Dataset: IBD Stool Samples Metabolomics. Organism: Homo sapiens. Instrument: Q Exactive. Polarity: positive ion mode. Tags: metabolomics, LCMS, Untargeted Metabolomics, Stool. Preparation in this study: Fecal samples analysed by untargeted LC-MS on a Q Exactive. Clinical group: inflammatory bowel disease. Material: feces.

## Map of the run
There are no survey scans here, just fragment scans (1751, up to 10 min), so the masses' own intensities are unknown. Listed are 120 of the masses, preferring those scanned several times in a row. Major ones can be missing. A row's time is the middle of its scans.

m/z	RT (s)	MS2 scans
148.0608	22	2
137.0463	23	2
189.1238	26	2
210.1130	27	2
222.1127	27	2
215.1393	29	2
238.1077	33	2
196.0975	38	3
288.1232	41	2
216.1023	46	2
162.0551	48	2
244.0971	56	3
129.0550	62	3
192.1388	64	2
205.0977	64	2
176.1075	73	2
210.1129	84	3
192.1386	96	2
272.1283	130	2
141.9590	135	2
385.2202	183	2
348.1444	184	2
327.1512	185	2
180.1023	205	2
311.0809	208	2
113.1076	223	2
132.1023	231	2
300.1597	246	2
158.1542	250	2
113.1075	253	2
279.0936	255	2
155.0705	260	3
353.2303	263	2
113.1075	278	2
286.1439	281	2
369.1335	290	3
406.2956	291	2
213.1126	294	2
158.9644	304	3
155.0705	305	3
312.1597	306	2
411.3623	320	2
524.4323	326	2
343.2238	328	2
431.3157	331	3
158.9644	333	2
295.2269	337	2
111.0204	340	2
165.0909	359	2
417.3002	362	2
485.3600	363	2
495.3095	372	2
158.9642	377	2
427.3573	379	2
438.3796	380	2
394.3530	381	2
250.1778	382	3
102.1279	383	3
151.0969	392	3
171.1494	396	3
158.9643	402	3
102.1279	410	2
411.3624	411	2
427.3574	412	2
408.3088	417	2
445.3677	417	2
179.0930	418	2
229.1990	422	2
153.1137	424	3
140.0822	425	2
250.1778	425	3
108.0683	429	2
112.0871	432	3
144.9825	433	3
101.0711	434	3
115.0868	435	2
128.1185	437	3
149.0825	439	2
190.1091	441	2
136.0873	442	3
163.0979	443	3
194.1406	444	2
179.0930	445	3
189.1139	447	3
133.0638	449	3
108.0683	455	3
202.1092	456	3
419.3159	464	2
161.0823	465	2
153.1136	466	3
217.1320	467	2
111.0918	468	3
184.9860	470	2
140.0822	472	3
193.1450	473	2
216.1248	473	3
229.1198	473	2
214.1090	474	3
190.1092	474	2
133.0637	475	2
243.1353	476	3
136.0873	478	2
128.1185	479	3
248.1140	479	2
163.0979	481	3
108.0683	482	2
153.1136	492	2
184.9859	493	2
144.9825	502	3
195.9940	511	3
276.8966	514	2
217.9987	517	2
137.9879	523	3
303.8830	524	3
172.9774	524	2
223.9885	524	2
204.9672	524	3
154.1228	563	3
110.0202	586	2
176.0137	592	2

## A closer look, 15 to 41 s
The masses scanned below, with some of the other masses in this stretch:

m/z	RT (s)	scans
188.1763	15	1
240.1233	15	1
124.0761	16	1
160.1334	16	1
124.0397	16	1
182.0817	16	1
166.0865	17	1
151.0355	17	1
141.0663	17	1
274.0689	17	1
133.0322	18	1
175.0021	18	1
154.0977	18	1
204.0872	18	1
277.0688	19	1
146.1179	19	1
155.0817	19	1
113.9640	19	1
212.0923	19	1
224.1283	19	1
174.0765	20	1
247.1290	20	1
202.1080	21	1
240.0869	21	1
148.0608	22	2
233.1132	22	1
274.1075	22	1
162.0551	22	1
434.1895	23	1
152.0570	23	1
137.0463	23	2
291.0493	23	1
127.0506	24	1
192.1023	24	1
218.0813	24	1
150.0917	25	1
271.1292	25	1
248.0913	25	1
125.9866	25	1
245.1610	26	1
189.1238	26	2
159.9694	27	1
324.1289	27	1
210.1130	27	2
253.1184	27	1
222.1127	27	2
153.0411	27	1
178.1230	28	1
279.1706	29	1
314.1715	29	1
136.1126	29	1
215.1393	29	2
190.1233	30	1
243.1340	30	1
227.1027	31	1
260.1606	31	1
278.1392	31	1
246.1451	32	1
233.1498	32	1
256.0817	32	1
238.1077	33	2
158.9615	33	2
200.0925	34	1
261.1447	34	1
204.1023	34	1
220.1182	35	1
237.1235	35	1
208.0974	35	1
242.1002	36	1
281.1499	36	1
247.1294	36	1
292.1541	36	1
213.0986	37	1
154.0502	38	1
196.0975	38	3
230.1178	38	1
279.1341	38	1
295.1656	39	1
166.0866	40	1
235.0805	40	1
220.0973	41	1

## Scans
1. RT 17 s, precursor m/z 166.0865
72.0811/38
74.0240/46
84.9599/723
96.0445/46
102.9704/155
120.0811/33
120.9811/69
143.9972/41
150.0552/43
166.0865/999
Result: The ion is C9H12NO2+. A better scan would help confirm this.

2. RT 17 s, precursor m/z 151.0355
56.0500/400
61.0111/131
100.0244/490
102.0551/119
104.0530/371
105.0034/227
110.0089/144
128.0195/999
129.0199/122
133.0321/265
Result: Probably not a sample metabolite as such: magnesium adduct ion, MgC5H7N2O2+. A better scan would help confirm this. Estimated probability 0.77.

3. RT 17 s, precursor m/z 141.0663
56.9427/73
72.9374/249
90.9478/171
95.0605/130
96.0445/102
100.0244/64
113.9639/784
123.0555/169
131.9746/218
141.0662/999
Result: Tentative composition C6H9N2O2+.

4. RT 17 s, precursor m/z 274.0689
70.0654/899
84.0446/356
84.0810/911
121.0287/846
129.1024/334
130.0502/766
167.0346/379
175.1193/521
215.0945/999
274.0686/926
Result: Likely formula C9H17NO6 ([M+K]+, ion C9H17KNO6+). This ion alone may not settle the call. Estimated probability 0.70.
Peaks:
- 70.0654 C4H8N+
- 84.0446 C4H6NO+
- 84.0810 C5H10N+
- 121.0287 C7H5O2+
- 130.0502 C5H8NO3+
- 167.0346 C8H7O4+
- 274.0686 C9H17KNO6+ precursor

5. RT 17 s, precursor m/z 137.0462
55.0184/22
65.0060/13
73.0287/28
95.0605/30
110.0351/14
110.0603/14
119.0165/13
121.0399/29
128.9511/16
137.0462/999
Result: The ion is C5H5N4O+.

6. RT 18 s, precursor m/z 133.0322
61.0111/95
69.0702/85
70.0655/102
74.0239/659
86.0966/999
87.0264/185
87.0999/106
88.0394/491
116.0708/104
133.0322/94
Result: Mass differences fit CH2O2 to 87.0264. Fragments with one fitting formula: 69.0702 C5H9+.

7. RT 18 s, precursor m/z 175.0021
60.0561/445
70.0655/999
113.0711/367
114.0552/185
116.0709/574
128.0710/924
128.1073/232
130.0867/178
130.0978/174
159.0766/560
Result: No annotation.

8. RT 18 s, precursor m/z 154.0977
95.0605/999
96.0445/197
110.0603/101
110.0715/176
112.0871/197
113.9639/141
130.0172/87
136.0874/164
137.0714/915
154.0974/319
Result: Likely N-Acetylhistamine, CC(=O)NCCc1c[nH]cn1 (C7H11N3O, [M+H]+). Estimated probability 0.89.
Structure candidates for C7H11N3O [M+H]+, most likely first:
- N-Acetylhistamine, CC(=O)NCCc1c[nH]cn1 (0.89)
- something else (0.11)
Peaks:
- 95.0605 C5H7N2+ from *CCc1c[nH]cn1
- 96.0445 C5H6NO+
- 110.0603 C6H8NO+
- 110.0715 C5H8N3+
- 112.0871 C5H10N3+
- 136.0874 C7H10N3+
- 137.0714 C7H9N2O+
- 154.0974 C7H12N3O+ precursor

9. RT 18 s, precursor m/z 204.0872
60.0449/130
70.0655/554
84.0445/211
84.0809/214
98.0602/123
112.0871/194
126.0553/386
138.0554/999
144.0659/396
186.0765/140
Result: Likely N-acetylglucosamine, CC(=O)NC1C(O)OC(CO)C(O)C1O or a close isomer (C8H15NO6, [M+H-H2O]+). Estimated probability 0.74. Class: Organooxygen compounds.
Structure candidates for C8H15NO6 [M+H-H2O]+, most likely first:
- N-acetylglucosamine, CC(=O)NC1C(O)OC(CO)C(O)C1O (0.38)
- N-Acetyl-D-Mannosamine, CC(=O)NC(C=O)C(O)C(O)C(O)CO (0.05)
- CC(=O)NC1C(O)C(O)OC(CO)C1O (0.04)
- something else (0.53)
Peaks:
- 60.0449 C2H6NO+
- 70.0655 C4H8N+
- 84.0445 C4H6NO+
- 84.0809 C5H10N+
- 98.0602 C5H8NO+
- 126.0553 C6H8NO2+
- 138.0554 C7H8NO2+
- 144.0659 C6H10NO3+
- 186.0765 C8H12NO4+

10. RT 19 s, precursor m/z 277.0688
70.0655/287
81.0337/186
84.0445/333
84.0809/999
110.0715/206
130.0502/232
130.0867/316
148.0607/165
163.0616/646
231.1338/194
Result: Fragments with one fitting formula: 148.0607 C5H10NO4+, 130.0867 C6H12NO2+, 130.0502 C5H8NO3+, 110.0715 C5H8N3+, 84.0809 C5H10N+, 84.0445 C4H6NO+, 81.0337 C5H5O+, 70.0655 C4H8N+.

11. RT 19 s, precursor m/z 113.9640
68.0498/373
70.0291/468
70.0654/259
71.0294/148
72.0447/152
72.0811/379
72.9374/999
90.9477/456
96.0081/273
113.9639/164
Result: Probably not a sample metabolite as such: iron adduct ion, FeC2H4NO+. Estimated probability 0.97.

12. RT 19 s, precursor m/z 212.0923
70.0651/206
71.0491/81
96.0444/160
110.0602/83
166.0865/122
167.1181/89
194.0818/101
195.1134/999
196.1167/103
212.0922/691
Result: Tentative composition C10H14NO4+.

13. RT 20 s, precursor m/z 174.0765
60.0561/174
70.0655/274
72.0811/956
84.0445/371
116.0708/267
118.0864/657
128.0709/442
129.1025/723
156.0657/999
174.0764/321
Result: Likely formula C7H11NO4 ([M+H]+, ion C7H12NO4+). Estimated probability 0.81.
Peaks:
- 70.0655 C4H8N+
- 72.0811 C4H10N+
- 84.0445 C4H6NO+
- 116.0708 C5H10NO2+
- 118.0864 C5H12NO2+
- 128.0709 C6H10NO2+
- 156.0657 C7H10NO3+
- 174.0764 C7H12NO4+ precursor

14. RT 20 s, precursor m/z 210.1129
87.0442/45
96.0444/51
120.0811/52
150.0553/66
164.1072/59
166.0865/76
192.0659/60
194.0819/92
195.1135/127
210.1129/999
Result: The ion is C11H16NO3+. Estimated probability 0.99.
Peaks:
- 87.0442 C4H7O2+
- 96.0444 C5H6NO+
- 120.0811 C8H10N+
- 150.0553 C8H8NO2+
- 164.1072 C10H14NO+
- 166.0865 C9H12NO2+
- 194.0819 C10H12NO3+
- 210.1129 C11H16NO3+ precursor

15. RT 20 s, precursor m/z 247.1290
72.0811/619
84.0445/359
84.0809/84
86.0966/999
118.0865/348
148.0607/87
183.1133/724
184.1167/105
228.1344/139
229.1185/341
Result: Likely formula C10H18N2O5 ([M+H]+, ion C10H19N2O5+). Estimated probability 0.98. Class: Carboxylic acids and derivatives.
Structure candidates for C10H18N2O5 [M+H]+, most likely first:
- Ile-Asp, CCC(C)C(N)C(=O)NC(CC(=O)O)C(=O)O (0.13)
- Leu-Asp, CC(C)CC(N)C(=O)NC(CC(=O)O)C(=O)O (0.11)
- Asp-Ile, CCC(C)C(NC(=O)C(N)CC(=O)O)C(=O)O (0.07)
- something else (0.69)
Peaks:
- 72.0811 C4H10N+
- 84.0445 C4H6NO+
- 84.0809 C5H10N+
- 86.0966 C5H12N+
- 118.0865 C5H12NO2+
- 148.0607 C5H10NO4+
- 183.1133 C9H15N2O2+
- 229.1185 C10H17N2O4+

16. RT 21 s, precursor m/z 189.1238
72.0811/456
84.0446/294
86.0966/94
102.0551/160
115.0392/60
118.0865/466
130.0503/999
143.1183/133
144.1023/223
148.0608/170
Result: Likely formula C8H16N2O3 ([M+H]+, ion C8H17N2O3+). Estimated probability 0.75.
Peaks:
- 72.0811 C4H10N+
- 84.0446 C4H6NO+
- 86.0966 C5H12N+
- 102.0551 C4H8NO2+
- 115.0392 C5H7O3+
- 118.0865 C5H12NO2+
- 130.0503 C5H8NO3+
- 143.1183 C7H15N2O+
- 144.1023 C7H14NO2+

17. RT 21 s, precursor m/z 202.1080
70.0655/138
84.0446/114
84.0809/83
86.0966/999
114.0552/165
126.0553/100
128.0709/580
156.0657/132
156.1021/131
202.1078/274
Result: The ion is C9H16NO4+. Estimated probability 0.99. Class: Carboxylic acids and derivatives.
Peaks:
- 70.0655 C4H8N+
- 84.0446 C4H6NO+
- 84.0809 C5H10N+
- 86.0966 C5H12N+
- 114.0552 C5H8NO2+
- 126.0553 C6H8NO2+
- 128.0709 C6H10NO2+
- 156.0657 C7H10NO3+
- 156.1021 C8H14NO2+
- 202.1078 C9H16NO4+ precursor

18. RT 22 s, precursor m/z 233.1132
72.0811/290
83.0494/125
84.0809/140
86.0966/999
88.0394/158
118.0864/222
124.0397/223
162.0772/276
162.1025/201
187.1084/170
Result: Likely formula C9H16N2O5 ([M+H]+, ion C9H17N2O5+). Estimated probability 0.97. Class: Carboxylic acids and derivatives.
Structure candidates for C9H16N2O5 [M+H]+, most likely first:
- Aspartyl-Valine, CC(C)C(NC(=O)C(N)CC(=O)O)C(=O)O (0.32)
- something else (0.68)
Peaks:
- 72.0811 C4H10N+
- 83.0494 C5H7O+
- 84.0809 C5H10N+
- 86.0966 C5H12N+
- 88.0394 C3H6NO2+
- 118.0864 C5H12NO2+
- 124.0397 C6H6NO2+
- 162.0772 C6H12NO4+
- 187.1084 C8H15N2O3+

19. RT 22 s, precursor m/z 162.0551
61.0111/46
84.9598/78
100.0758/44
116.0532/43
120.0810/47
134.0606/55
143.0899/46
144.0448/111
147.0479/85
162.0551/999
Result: Likely formula C9H7NO2 ([M+H]+, ion C9H8NO2+).

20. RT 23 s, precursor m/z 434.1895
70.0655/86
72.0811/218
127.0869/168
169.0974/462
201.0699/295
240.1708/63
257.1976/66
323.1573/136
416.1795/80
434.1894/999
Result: Likely formula C17H31N5O4S2 ([M+H]+, ion C17H32N5O4S2+). Estimated probability 0.87. Class: Carboxylic acids and derivatives.
Peaks:
- 70.0655 C4H8N+
- 72.0811 C4H10N+
- 127.0869 C6H11N2O+
- 169.0974 C8H13N2O2+
- 240.1708 C12H22N3O2+
- 257.1976 C12H25N4O2+
- 323.1573 C12H27N4O2S2+
- 416.1795 C17H30N5O3S2+
- 434.1894 C17H32N5O4S2+ precursor

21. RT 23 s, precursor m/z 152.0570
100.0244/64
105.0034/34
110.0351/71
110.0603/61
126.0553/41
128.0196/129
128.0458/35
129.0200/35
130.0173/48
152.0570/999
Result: The ion is C5H6N5O+.

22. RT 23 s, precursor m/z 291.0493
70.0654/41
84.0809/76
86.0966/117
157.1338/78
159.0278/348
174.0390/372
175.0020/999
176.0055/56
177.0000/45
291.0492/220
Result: Tentatively Deoxyinosine, O=c1[nH]cnc2c1ncn2C1CC(O)C(CO)O1 (C10H12N4O4, [M+K]+). Estimated probability 0.54.
Structure candidates for C10H12N4O4 [M+K]+, most likely first:
- Deoxyinosine, O=c1[nH]cnc2c1ncn2C1CC(O)C(CO)O1 (0.54)
- something else (0.46)
Peaks:
- 70.0654 C4H8N+
- 84.0809 C5H10N+
- 174.0390 C4H6N4O4+•
- 291.0492 C10H12KN4O4+ precursor

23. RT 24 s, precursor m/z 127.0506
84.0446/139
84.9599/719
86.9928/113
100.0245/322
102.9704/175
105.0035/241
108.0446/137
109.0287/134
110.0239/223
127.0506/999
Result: Likely Thymine, Cc1cnc(O)nc1O (C5H6N2O2, [M+H]+).

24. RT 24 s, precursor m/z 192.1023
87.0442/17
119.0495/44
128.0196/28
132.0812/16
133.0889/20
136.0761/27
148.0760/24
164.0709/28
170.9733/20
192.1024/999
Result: The ion is C11H14NO2+. Possibly formed in the source. Estimated probability 1.00.
Peaks:
- 87.0442 C4H7O2+
- 119.0495 C8H7O+
- 132.0812 C9H10N+
- 136.0761 C8H10NO+
- 148.0760 C9H10NO+
- 164.0709 C9H10NO2+
- 192.1024 C11H14NO2+ precursor

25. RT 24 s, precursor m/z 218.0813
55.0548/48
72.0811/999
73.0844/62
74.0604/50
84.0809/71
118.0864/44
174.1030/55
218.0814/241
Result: Formula candidates: C12H12NO3+ 0.89.

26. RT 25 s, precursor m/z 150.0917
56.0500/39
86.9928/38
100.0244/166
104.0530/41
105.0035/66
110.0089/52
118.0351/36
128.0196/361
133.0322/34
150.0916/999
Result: Tentative composition C9H12NO+. This ion alone may not settle the call.

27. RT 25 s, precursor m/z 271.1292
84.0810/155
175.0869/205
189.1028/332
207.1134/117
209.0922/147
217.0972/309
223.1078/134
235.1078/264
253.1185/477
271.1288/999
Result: Likely formula C12H18N2O5 ([M+H]+, ion C12H19N2O5+). Estimated probability 0.95.
Structure candidates for C12H18N2O5 [M+H]+, most likely first:
- OCC(O)C=Cc1cnc(CC(O)C(O)CO)cn1 (0.12)
- something else (0.88)
Peaks:
- 84.0810 C5H10N+
- 175.0869 C10H11N2O+
- 189.1028 C11H13N2O+
- 207.1134 C11H15N2O2+
- 209.0922 C10H13N2O3+
- 217.0972 C12H13N2O2+
- 223.1078 C11H15N2O3+
- 235.1078 C12H15N2O3+
- 253.1185 C12H17N2O4+
- 271.1288 C12H19N2O5+ precursor

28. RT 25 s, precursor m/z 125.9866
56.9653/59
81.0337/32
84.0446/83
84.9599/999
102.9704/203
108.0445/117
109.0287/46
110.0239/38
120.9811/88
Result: Probably not a sample metabolite as such: calcium adduct ion, CaC3H4NO2+. Estimated probability 0.65.

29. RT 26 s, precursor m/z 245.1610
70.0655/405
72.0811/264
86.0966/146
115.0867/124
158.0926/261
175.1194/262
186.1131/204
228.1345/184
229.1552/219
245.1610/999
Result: [M+H]+ of C10H20N4O3; a weak lead is C4:0 N-Acyl Arginine, CCCC(=O)NC(CCCNC(=N)N)C(=O)O or something close to it. The candidate was generated in silico. Estimated probability 0.74. Class: Carboxylic acids and derivatives.
Peaks:
- 70.0655 C4H8N+
- 72.0811 C4H10N+
- 86.0966 C5H12N+
- 115.0867 C5H11N2O+
- 158.0926 C6H12N3O2+
- 175.1194 C6H15N4O2+
- 186.1131 C9H16NO3+
- 228.1345 C10H18N3O3+
- 245.1610 C10H21N4O3+ precursor

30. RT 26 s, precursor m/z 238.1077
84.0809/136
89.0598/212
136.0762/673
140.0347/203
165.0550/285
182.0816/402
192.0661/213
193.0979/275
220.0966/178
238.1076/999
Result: Likely 3-(4-hydroxyphenyl)-2-(propanoylamino)propanoic acid, CCC(=O)NC(Cc1ccc(O)cc1)C(=O)O or a close isomer (C12H15NO4, [M+H]+). Estimated probability 0.76. Class: Carboxylic acids and derivatives.
Structure candidates for C12H15NO4 [M+H]+, most likely first:
- 3-(4-hydroxyphenyl)-2-(propanoylamino)propanoic acid, CCC(=O)NC(Cc1ccc(O)cc1)C(=O)O (0.50)
- something else (0.50)
Peaks:
- 84.0809 C5H10N+
- 89.0598 C4H9O2+
- 136.0762 C8H10NO+
- 140.0347 C6H6NO3+
- 165.0550 C9H9O3+
- 182.0816 C9H12NO3+
- 192.0661 C10H10NO3+
- 220.0966 C12H14NO3+
- 238.1076 C12H16NO4+ precursor

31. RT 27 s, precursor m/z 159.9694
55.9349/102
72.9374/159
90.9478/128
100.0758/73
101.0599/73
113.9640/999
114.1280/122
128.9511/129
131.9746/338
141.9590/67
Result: Likely inorganic or metal-containing ion. Estimated probability 0.80.

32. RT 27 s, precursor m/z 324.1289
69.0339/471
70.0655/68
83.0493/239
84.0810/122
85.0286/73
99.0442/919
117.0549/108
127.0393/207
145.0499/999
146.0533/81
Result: Likely formula C12H18O9 ([M+NH4]+, ion C12H22NO9+). Estimated probability 0.89.
Peaks:
- 69.0339 C4H5O+
- 83.0493 C5H7O+
- 85.0286 C4H5O2+
- 99.0442 C5H7O2+
- 117.0549 C5H9O3+
- 127.0393 C6H7O3+
- 145.0499 C6H9O4+

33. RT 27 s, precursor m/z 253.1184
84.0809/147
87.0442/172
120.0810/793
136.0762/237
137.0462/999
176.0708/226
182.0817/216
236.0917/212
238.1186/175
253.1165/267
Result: Likely formula C12H16N2O4 ([M+H]+, ion C12H17N2O4+). Estimated probability 0.85.
Peaks:
- 84.0809 C5H10N+
- 87.0442 C4H7O2+
- 120.0810 C8H10N+
- 136.0762 C8H10NO+
- 176.0708 C10H10NO2+
- 182.0817 C9H12NO3+
- 236.0917 C12H14NO4+
- 253.1165 C12H17N2O4+ precursor

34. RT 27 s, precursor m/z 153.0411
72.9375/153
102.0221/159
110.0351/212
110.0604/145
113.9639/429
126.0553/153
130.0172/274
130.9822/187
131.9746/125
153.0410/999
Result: Likely formula C5H4N4O2 ([M+H]+, ion C5H5N4O2+).

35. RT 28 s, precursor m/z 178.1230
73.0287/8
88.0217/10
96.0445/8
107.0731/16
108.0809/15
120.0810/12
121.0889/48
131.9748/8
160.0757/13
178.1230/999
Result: Tentative composition C11H16NO+. Estimated probability 0.83.
Peaks:
- 96.0445 C5H6NO+
- 107.0731 C7H9N+•
- 108.0809 C7H10N+
- 120.0810 C8H10N+
- 121.0889 C8H11N+•
- 178.1230 C11H16NO+ precursor

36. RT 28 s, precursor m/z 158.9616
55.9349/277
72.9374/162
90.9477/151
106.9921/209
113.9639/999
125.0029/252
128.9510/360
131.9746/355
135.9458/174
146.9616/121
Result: Likely salt cluster ion. Estimated probability 0.80.

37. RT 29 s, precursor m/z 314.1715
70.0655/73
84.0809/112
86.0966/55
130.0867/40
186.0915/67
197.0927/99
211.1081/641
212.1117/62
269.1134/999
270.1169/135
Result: Tentative composition C14H24N3O5+. Estimated probability 0.66.
Peaks:
- 70.0655 C4H8N+
- 84.0809 C5H10N+
- 86.0966 C5H12N+
- 130.0867 C6H12NO2+
- 186.0915 C12H12NO+
- 197.0927 C9H13N2O3+
- 211.1081 C10H15N2O3+
- 269.1134 C12H17N2O5+

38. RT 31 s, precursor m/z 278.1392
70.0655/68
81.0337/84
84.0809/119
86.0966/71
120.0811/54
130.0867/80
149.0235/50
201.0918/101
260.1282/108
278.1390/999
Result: The ion is C15H20NO4+. Estimated probability 0.96.
Peaks:
- 70.0655 C4H8N+
- 81.0337 C5H5O+
- 84.0809 C5H10N+
- 86.0966 C5H12N+
- 120.0811 C8H10N+
- 130.0867 C6H12NO2+
- 149.0235 C8H5O3+
- 201.0918 C13H13O2+
- 260.1282 C15H18NO3+
- 278.1390 C15H20NO4+ precursor

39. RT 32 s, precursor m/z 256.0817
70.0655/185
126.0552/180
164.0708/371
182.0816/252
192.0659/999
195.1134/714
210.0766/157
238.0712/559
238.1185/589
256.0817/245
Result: Likely formula C11H13NO6 ([M+H]+, ion C11H14NO6+). Estimated probability 0.94.
Structure candidates for C11H13NO6 [M+H]+, most likely first:
- 2-(3,4-dimethyl-2,5-dioxopyrrol-1-yl)pentanedioic acid, CC1=C(C)C(=O)N(C(CCC(=O)O)C(=O)O)C1=O (0.18)
- something else (0.82)
Peaks:
- 70.0655 C4H8N+
- 126.0552 C6H8NO2+
- 164.0708 C9H10NO2+
- 182.0816 C9H12NO3+
- 192.0659 C10H10NO3+
- 210.0766 C10H12NO4+
- 238.0712 C11H12NO5+
- 256.0817 C11H14NO6+ precursor

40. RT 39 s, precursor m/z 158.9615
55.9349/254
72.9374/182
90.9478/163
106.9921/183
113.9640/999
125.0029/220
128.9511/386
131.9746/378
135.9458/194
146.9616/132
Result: Likely salt cluster ion. Estimated probability 0.80.

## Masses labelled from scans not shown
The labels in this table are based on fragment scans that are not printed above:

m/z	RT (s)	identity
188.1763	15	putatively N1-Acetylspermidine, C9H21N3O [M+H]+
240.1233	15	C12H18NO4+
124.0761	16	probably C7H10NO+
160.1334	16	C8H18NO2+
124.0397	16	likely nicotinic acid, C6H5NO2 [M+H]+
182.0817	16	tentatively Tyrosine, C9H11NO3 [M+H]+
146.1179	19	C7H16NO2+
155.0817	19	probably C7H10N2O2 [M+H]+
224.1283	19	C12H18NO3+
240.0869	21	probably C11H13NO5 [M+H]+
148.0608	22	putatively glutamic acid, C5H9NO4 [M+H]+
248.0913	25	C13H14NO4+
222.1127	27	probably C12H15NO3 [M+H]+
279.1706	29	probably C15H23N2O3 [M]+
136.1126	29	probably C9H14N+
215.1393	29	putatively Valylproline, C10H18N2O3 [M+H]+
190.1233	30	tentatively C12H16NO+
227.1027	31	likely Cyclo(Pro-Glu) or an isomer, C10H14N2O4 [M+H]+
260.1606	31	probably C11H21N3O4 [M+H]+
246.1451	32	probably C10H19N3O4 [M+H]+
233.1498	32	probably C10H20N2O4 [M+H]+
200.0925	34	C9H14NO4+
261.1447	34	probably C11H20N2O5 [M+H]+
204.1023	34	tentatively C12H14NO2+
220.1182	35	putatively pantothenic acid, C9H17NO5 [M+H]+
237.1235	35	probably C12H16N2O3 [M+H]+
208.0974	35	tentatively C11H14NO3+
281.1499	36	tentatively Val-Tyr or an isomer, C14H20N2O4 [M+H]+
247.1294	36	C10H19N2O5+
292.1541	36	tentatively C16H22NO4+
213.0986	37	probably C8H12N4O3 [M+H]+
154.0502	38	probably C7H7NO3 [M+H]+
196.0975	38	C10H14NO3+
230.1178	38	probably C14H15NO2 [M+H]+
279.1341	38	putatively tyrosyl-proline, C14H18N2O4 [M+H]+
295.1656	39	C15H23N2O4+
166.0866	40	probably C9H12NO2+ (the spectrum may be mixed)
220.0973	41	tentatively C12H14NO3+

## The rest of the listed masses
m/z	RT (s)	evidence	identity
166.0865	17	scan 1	probably C9H12NO2+
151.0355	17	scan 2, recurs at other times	probably a magnesium adduct ion (perhaps background, or a peak's tail)
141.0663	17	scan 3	tentatively C6H9N2O2+
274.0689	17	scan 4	probably C9H17NO6 [M+K]+
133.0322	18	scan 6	unknown
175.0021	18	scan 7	unknown
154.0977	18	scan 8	likely N-Acetylhistamine, C7H11N3O [M+H]+
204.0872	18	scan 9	likely N-acetylglucosamine or an isomer, C8H15NO6 [M+H-H2O]+
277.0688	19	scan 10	unknown
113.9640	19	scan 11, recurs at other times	probably an iron adduct ion (perhaps background, or a peak's tail)
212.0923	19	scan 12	tentatively C10H14NO4+
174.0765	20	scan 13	probably C7H11NO4 [M+H]+
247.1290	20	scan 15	probably C10H18N2O5 [M+H]+
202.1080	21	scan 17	C9H16NO4+
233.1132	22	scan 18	probably C9H16N2O5 [M+H]+
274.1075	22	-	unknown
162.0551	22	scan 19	probably C9H7NO2 [M+H]+
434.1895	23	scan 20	probably C17H31N5O4S2 [M+H]+
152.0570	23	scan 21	probably C5H6N5O+
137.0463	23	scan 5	probably C5H5N4O+
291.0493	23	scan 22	tentatively Deoxyinosine, C10H12N4O4 [M+K]+
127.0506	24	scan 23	likely Thymine, C5H6N2O2 [M+H]+
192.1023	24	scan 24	C11H14NO2+
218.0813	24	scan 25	unknown
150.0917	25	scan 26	tentatively C9H12NO+
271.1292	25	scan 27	probably C12H18N2O5 [M+H]+
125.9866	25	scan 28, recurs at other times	probably a calcium adduct ion (perhaps background, or a peak's tail)
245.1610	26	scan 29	tentatively C4:0 N-Acyl Arginine or an isomer, C10H20N4O3 [M+H]+
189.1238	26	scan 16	probably C8H16N2O3 [M+H]+
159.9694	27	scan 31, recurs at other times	probably an inorganic or metal-containing ion (perhaps background, or a peak's tail)
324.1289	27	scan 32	probably C12H18O9 [M+NH4]+
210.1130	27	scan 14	C11H16NO3+
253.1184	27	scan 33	probably C12H16N2O4 [M+H]+
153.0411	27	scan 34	probably C5H4N4O2 [M+H]+
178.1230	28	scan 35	tentatively C11H16NO+
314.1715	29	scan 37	tentatively C14H24N3O5+
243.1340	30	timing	probably [M+H-NH3]+ of the molecule that gives 260.1606 (C11H21N3O4)
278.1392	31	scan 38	C15H20NO4+
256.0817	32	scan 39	probably C11H13NO6 [M+H]+
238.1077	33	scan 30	likely 3-(4-hydroxyphenyl)-2-(propanoylamino)propanoic acid or an isomer, C12H15NO4 [M+H]+
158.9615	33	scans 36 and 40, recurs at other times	probably a salt cluster ion (perhaps background, or a peak's tail)
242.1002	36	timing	probably [M+Na]+ of the molecule that gives 220.1182 (putatively pantothenic acid)
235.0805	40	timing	probably [M+Na]+ of the molecule that gives 213.0986 (C8H12N4O3)

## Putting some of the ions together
- At 31 s, 2 masses probably come from one molecule, C11H21N3O4: 260.1606 [M+H]+ and 243.1340 [M+H-NH3]+.
- At 35 s, 2 masses probably come from one molecule, putatively pantothenic acid (C9H17NO5): 220.1182 [M+H]+ and 242.1002 [M+Na]+.
- At 37 s, 2 masses probably come from one molecule, C8H12N4O3: 213.0986 [M+H]+ and 235.0805 [M+Na]+.